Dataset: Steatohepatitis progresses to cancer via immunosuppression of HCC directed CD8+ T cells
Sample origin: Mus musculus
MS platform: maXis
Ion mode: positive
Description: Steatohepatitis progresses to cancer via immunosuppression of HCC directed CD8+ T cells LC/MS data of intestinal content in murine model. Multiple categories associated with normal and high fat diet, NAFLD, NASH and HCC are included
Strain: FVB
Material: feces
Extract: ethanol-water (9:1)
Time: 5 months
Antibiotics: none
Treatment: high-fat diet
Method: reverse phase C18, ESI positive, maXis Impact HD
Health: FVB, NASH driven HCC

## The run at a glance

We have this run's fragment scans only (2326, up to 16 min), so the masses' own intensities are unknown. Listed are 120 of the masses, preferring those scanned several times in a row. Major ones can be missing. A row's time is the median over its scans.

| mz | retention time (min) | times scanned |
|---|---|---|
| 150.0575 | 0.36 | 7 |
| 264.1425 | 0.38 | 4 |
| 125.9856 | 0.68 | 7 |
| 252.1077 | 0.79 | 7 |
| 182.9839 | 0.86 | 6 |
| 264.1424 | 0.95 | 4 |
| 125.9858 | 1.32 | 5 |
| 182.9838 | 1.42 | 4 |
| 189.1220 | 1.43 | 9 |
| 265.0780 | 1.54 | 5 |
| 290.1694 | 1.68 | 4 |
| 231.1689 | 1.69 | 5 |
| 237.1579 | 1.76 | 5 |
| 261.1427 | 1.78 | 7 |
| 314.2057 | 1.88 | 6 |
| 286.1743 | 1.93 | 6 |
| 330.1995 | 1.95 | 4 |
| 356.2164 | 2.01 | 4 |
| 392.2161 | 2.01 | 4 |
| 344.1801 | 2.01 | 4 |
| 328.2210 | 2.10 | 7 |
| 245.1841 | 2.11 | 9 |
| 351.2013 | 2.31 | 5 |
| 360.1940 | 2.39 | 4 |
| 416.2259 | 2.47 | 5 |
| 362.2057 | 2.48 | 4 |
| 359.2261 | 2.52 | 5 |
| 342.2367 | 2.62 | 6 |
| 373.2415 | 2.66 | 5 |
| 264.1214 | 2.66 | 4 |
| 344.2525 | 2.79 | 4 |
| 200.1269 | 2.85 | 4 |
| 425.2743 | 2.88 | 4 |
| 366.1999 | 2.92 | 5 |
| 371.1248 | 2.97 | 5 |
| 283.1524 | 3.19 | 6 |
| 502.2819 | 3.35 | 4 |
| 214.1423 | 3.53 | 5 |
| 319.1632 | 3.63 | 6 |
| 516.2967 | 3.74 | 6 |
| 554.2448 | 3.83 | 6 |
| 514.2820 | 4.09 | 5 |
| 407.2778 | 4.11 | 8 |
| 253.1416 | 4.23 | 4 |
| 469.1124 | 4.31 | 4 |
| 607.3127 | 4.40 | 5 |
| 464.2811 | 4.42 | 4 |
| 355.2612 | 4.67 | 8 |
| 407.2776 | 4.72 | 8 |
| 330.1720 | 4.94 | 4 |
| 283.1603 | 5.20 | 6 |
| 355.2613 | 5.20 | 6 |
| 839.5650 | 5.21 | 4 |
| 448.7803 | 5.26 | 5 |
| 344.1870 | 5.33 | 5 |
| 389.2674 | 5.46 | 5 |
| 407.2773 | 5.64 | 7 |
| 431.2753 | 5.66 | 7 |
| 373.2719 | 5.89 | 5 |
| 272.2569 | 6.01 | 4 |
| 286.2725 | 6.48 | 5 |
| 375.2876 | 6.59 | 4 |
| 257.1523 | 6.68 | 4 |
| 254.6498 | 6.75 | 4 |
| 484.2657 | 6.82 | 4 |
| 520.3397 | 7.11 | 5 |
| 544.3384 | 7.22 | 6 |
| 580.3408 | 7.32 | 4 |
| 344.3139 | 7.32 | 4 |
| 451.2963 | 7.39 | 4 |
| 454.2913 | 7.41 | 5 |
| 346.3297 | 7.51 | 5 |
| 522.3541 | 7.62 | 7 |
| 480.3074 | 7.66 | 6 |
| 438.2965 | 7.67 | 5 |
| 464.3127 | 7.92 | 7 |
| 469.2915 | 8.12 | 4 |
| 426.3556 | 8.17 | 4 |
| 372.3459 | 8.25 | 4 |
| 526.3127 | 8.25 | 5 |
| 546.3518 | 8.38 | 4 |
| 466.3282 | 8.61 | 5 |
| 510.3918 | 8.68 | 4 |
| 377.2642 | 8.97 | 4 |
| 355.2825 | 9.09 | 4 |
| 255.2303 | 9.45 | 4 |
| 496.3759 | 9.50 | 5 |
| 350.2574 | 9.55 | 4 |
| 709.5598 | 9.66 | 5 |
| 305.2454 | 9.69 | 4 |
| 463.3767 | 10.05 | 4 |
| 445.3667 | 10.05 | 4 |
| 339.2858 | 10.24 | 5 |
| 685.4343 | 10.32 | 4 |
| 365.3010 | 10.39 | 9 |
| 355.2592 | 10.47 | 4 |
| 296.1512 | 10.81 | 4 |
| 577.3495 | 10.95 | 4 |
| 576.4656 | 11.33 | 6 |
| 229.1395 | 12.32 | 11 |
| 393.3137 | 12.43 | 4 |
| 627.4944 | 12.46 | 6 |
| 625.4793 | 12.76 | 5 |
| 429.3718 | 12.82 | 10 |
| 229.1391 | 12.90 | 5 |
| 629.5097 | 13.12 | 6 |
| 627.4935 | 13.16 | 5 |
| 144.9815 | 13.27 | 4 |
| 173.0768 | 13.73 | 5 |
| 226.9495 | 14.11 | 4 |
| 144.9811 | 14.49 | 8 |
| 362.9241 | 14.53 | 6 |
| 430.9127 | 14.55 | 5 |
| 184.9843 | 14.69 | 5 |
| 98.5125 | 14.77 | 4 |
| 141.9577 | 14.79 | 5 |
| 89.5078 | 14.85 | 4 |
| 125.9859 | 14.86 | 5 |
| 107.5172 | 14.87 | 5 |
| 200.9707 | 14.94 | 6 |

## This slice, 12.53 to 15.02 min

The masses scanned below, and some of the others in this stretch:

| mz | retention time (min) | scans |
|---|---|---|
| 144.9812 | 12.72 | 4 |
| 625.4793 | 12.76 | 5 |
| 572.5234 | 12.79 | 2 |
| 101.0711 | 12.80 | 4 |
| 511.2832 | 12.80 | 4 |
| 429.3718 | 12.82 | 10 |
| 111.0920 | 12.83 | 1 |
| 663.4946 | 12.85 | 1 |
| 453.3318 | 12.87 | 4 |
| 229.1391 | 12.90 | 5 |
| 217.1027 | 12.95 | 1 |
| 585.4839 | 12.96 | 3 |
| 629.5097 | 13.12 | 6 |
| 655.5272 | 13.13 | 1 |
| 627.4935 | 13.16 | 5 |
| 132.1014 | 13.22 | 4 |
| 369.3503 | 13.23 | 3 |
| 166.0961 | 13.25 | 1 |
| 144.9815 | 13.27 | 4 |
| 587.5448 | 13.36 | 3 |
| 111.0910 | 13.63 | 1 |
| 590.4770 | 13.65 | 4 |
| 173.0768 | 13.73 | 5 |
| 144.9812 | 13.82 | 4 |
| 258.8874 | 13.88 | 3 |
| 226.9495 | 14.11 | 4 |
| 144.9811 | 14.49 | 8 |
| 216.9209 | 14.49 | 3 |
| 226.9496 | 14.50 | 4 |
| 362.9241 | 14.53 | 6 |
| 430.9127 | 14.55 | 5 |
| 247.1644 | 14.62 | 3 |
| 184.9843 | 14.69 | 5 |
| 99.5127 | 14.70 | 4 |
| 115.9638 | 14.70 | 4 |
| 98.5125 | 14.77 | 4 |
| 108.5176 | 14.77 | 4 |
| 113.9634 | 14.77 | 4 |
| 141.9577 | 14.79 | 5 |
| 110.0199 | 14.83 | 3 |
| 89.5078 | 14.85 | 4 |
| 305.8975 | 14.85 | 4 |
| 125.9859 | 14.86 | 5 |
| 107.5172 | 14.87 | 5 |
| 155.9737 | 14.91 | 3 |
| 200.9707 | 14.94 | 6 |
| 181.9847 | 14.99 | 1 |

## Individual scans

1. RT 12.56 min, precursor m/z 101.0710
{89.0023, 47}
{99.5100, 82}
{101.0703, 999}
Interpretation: Ion formula probably C4H9N2O+. This scan alone may not settle the call.

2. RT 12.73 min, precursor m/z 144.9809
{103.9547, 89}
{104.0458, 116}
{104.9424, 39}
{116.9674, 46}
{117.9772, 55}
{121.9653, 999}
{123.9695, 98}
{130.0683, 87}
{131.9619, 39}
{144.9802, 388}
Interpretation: Reads as inorganic or metal-containing ion.

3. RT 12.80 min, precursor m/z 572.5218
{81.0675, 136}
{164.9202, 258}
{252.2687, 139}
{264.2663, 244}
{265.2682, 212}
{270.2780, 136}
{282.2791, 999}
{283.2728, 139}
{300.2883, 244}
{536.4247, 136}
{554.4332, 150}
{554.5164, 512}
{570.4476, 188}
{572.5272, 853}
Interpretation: Tentatively the lipid Cer 34:0;O4 (C34H69NO5, [M+H]+). This scan alone may not settle the call.
Fragment ions: 572.5272: C34H70NO5+ (precursor); 554.5164: C34H68NO4+; 300.2883: C18H38NO2+; 282.2791: C18H36NO+; 270.2780: C17H36NO+; 264.2663: C18H34N+; 252.2687: C17H34N+

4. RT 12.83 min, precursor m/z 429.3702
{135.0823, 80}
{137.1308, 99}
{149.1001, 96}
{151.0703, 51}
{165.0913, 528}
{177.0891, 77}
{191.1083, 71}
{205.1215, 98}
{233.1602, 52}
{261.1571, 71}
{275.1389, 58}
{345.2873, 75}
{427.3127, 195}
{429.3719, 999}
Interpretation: Ion formula probably C29H49O2+.
Fragment ions: 429.3719: C29H49O2+ (precursor); 205.1215: C13H17O2+; 177.0891: C11H13O2+; 165.0913: C10H13O2+; 137.1308: C10H17+

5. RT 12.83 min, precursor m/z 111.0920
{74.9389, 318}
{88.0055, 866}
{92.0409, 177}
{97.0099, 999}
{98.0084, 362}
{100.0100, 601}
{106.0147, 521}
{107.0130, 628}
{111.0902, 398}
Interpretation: Ion formula probably C6H11N2+. The call may need more than this one scan. Much of the strong signal is not assigned to this ion.

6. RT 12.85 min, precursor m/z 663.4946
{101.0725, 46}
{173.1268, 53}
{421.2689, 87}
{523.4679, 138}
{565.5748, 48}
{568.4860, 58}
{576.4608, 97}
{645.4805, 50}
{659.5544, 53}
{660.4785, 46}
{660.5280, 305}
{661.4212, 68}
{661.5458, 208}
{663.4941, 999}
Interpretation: Ion formula C36H72O8P+; adduct and structure open. This scan alone may not settle the call.

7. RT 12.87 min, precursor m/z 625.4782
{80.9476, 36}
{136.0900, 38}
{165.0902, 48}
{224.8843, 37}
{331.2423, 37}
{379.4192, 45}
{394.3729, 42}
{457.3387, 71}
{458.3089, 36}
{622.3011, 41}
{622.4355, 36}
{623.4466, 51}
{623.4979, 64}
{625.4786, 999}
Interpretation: Ion formula probably C38H66NaO5+. Another ion of the same compound would help confirm this.

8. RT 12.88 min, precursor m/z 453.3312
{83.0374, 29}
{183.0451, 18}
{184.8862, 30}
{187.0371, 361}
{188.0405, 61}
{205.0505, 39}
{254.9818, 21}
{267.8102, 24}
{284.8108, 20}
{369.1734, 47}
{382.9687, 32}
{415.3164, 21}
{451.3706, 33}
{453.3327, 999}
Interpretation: Ion formula probably C30H45O3+. This scan alone may not settle the call.
Fragment ions: 453.3327: C30H45O3+ (precursor); 415.3164: C27H43O3+; 187.0371: C11H7O3+; 183.0451: C12H7O2+

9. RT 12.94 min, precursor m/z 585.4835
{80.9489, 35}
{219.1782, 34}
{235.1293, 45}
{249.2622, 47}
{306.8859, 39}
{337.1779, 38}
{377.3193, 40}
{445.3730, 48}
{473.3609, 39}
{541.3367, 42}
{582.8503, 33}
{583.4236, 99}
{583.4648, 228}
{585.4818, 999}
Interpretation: Ion formula probably C38H65O4+. This scan alone may not settle the call.

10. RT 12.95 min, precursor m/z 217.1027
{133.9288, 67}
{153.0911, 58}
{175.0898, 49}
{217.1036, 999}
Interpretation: Reads as inorganic or metal-containing ion. This scan alone may not settle the call.

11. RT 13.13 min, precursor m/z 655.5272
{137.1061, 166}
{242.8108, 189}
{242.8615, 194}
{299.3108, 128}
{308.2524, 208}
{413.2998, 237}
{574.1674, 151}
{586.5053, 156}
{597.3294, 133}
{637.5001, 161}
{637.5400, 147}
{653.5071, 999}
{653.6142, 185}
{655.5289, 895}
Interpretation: Ion formula C37H71N2O7+; adduct and structure open. This scan alone may not settle the call.

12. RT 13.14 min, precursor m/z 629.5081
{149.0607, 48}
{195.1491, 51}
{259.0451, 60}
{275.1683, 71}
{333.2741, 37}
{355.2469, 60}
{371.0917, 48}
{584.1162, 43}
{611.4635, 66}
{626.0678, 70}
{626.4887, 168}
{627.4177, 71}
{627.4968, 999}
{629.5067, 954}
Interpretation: Ion formula probably C38H70NaO5+. Another ion of the same compound would help confirm this.

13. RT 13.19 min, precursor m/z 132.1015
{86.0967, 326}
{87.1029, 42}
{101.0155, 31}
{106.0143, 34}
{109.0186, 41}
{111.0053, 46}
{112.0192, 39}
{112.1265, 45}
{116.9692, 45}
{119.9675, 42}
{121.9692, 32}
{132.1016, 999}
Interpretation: C6H14NO2+; most likely C6H13NO2 as [M+H]+. No structure assigned.

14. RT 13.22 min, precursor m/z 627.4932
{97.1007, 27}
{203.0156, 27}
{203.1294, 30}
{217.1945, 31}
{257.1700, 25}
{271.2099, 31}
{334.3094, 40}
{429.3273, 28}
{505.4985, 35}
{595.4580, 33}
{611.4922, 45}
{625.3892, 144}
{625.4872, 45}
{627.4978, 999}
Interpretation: Ion formula probably C40H67O5+. This scan alone may not settle the call.

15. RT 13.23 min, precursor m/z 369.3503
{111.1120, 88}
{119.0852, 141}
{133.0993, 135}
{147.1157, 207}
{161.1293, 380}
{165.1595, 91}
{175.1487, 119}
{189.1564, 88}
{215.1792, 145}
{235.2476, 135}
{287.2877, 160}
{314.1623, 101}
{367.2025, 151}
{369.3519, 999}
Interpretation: Ion formula C27H45+; adduct and structure open. This scan alone may not settle the call.

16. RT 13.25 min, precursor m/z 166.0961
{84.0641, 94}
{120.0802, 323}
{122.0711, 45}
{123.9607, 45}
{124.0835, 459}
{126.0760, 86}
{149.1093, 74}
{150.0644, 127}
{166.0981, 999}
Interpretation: Ion formula probably C8H12N3O+. This scan alone may not settle the call.

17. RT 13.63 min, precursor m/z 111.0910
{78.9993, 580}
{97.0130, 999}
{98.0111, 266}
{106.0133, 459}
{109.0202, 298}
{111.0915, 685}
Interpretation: Ion formula probably C6H11N2+. Much of the strong signal is not assigned to this ion.

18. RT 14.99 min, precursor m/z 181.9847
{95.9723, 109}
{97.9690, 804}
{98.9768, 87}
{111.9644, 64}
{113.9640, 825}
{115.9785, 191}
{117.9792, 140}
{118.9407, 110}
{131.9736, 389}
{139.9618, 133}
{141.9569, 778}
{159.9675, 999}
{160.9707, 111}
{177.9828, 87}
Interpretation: Reads as inorganic or metal-containing ion.

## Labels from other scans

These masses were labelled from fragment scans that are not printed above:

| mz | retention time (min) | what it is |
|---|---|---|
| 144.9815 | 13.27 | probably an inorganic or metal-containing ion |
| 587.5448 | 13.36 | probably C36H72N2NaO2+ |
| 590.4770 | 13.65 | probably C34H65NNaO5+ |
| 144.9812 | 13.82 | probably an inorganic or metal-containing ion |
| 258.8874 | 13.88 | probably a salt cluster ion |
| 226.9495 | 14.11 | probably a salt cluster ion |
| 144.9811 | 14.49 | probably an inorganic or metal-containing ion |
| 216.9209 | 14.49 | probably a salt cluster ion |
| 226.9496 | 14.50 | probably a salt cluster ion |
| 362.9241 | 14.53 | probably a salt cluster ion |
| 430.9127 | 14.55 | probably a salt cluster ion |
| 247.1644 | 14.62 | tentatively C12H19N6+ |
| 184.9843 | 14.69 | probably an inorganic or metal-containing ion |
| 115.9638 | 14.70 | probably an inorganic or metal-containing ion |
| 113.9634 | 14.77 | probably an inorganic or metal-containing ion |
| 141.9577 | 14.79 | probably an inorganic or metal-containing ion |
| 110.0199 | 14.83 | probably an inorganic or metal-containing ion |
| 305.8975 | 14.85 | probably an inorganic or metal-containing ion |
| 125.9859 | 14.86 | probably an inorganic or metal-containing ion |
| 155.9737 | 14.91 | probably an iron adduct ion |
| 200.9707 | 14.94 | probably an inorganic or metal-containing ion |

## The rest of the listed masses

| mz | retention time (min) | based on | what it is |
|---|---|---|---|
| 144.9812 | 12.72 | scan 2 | probably an inorganic or metal-containing ion |
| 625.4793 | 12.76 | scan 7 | tentatively C38H66NaO5+ |
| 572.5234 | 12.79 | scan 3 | tentatively Cer 34:0;O4, C34H69NO5 [M+H]+ |
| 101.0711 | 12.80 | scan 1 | tentatively C4H9N2O+ |
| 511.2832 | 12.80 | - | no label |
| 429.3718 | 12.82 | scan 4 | tentatively C29H49O2+ |
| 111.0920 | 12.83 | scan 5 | tentatively C6H11N2+ (the spectrum may be mixed) |
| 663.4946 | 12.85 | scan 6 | probably C36H72O8P+ |
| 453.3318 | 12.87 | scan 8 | tentatively C30H45O3+ |
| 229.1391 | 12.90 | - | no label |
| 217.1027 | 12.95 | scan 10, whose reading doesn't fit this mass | no label |
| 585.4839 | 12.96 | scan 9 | tentatively C38H65O4+ |
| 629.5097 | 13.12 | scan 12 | tentatively C38H70NaO5+ |
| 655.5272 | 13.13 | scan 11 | probably C37H71N2O7+ |
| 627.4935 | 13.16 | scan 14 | tentatively C40H67O5+ |
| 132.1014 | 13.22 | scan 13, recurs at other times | probably C6H13NO2 [M+H]+ (perhaps background, or a peak's tail) |
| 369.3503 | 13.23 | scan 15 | probably C27H45+ |
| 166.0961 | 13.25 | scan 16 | tentatively C8H12N3O+ |
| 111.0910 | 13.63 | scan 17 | tentatively C6H11N2+ (the spectrum may be mixed) |
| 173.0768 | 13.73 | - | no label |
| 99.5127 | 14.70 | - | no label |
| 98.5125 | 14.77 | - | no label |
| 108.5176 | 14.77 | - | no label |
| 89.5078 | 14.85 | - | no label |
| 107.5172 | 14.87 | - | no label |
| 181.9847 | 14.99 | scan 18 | probably an inorganic or metal-containing ion |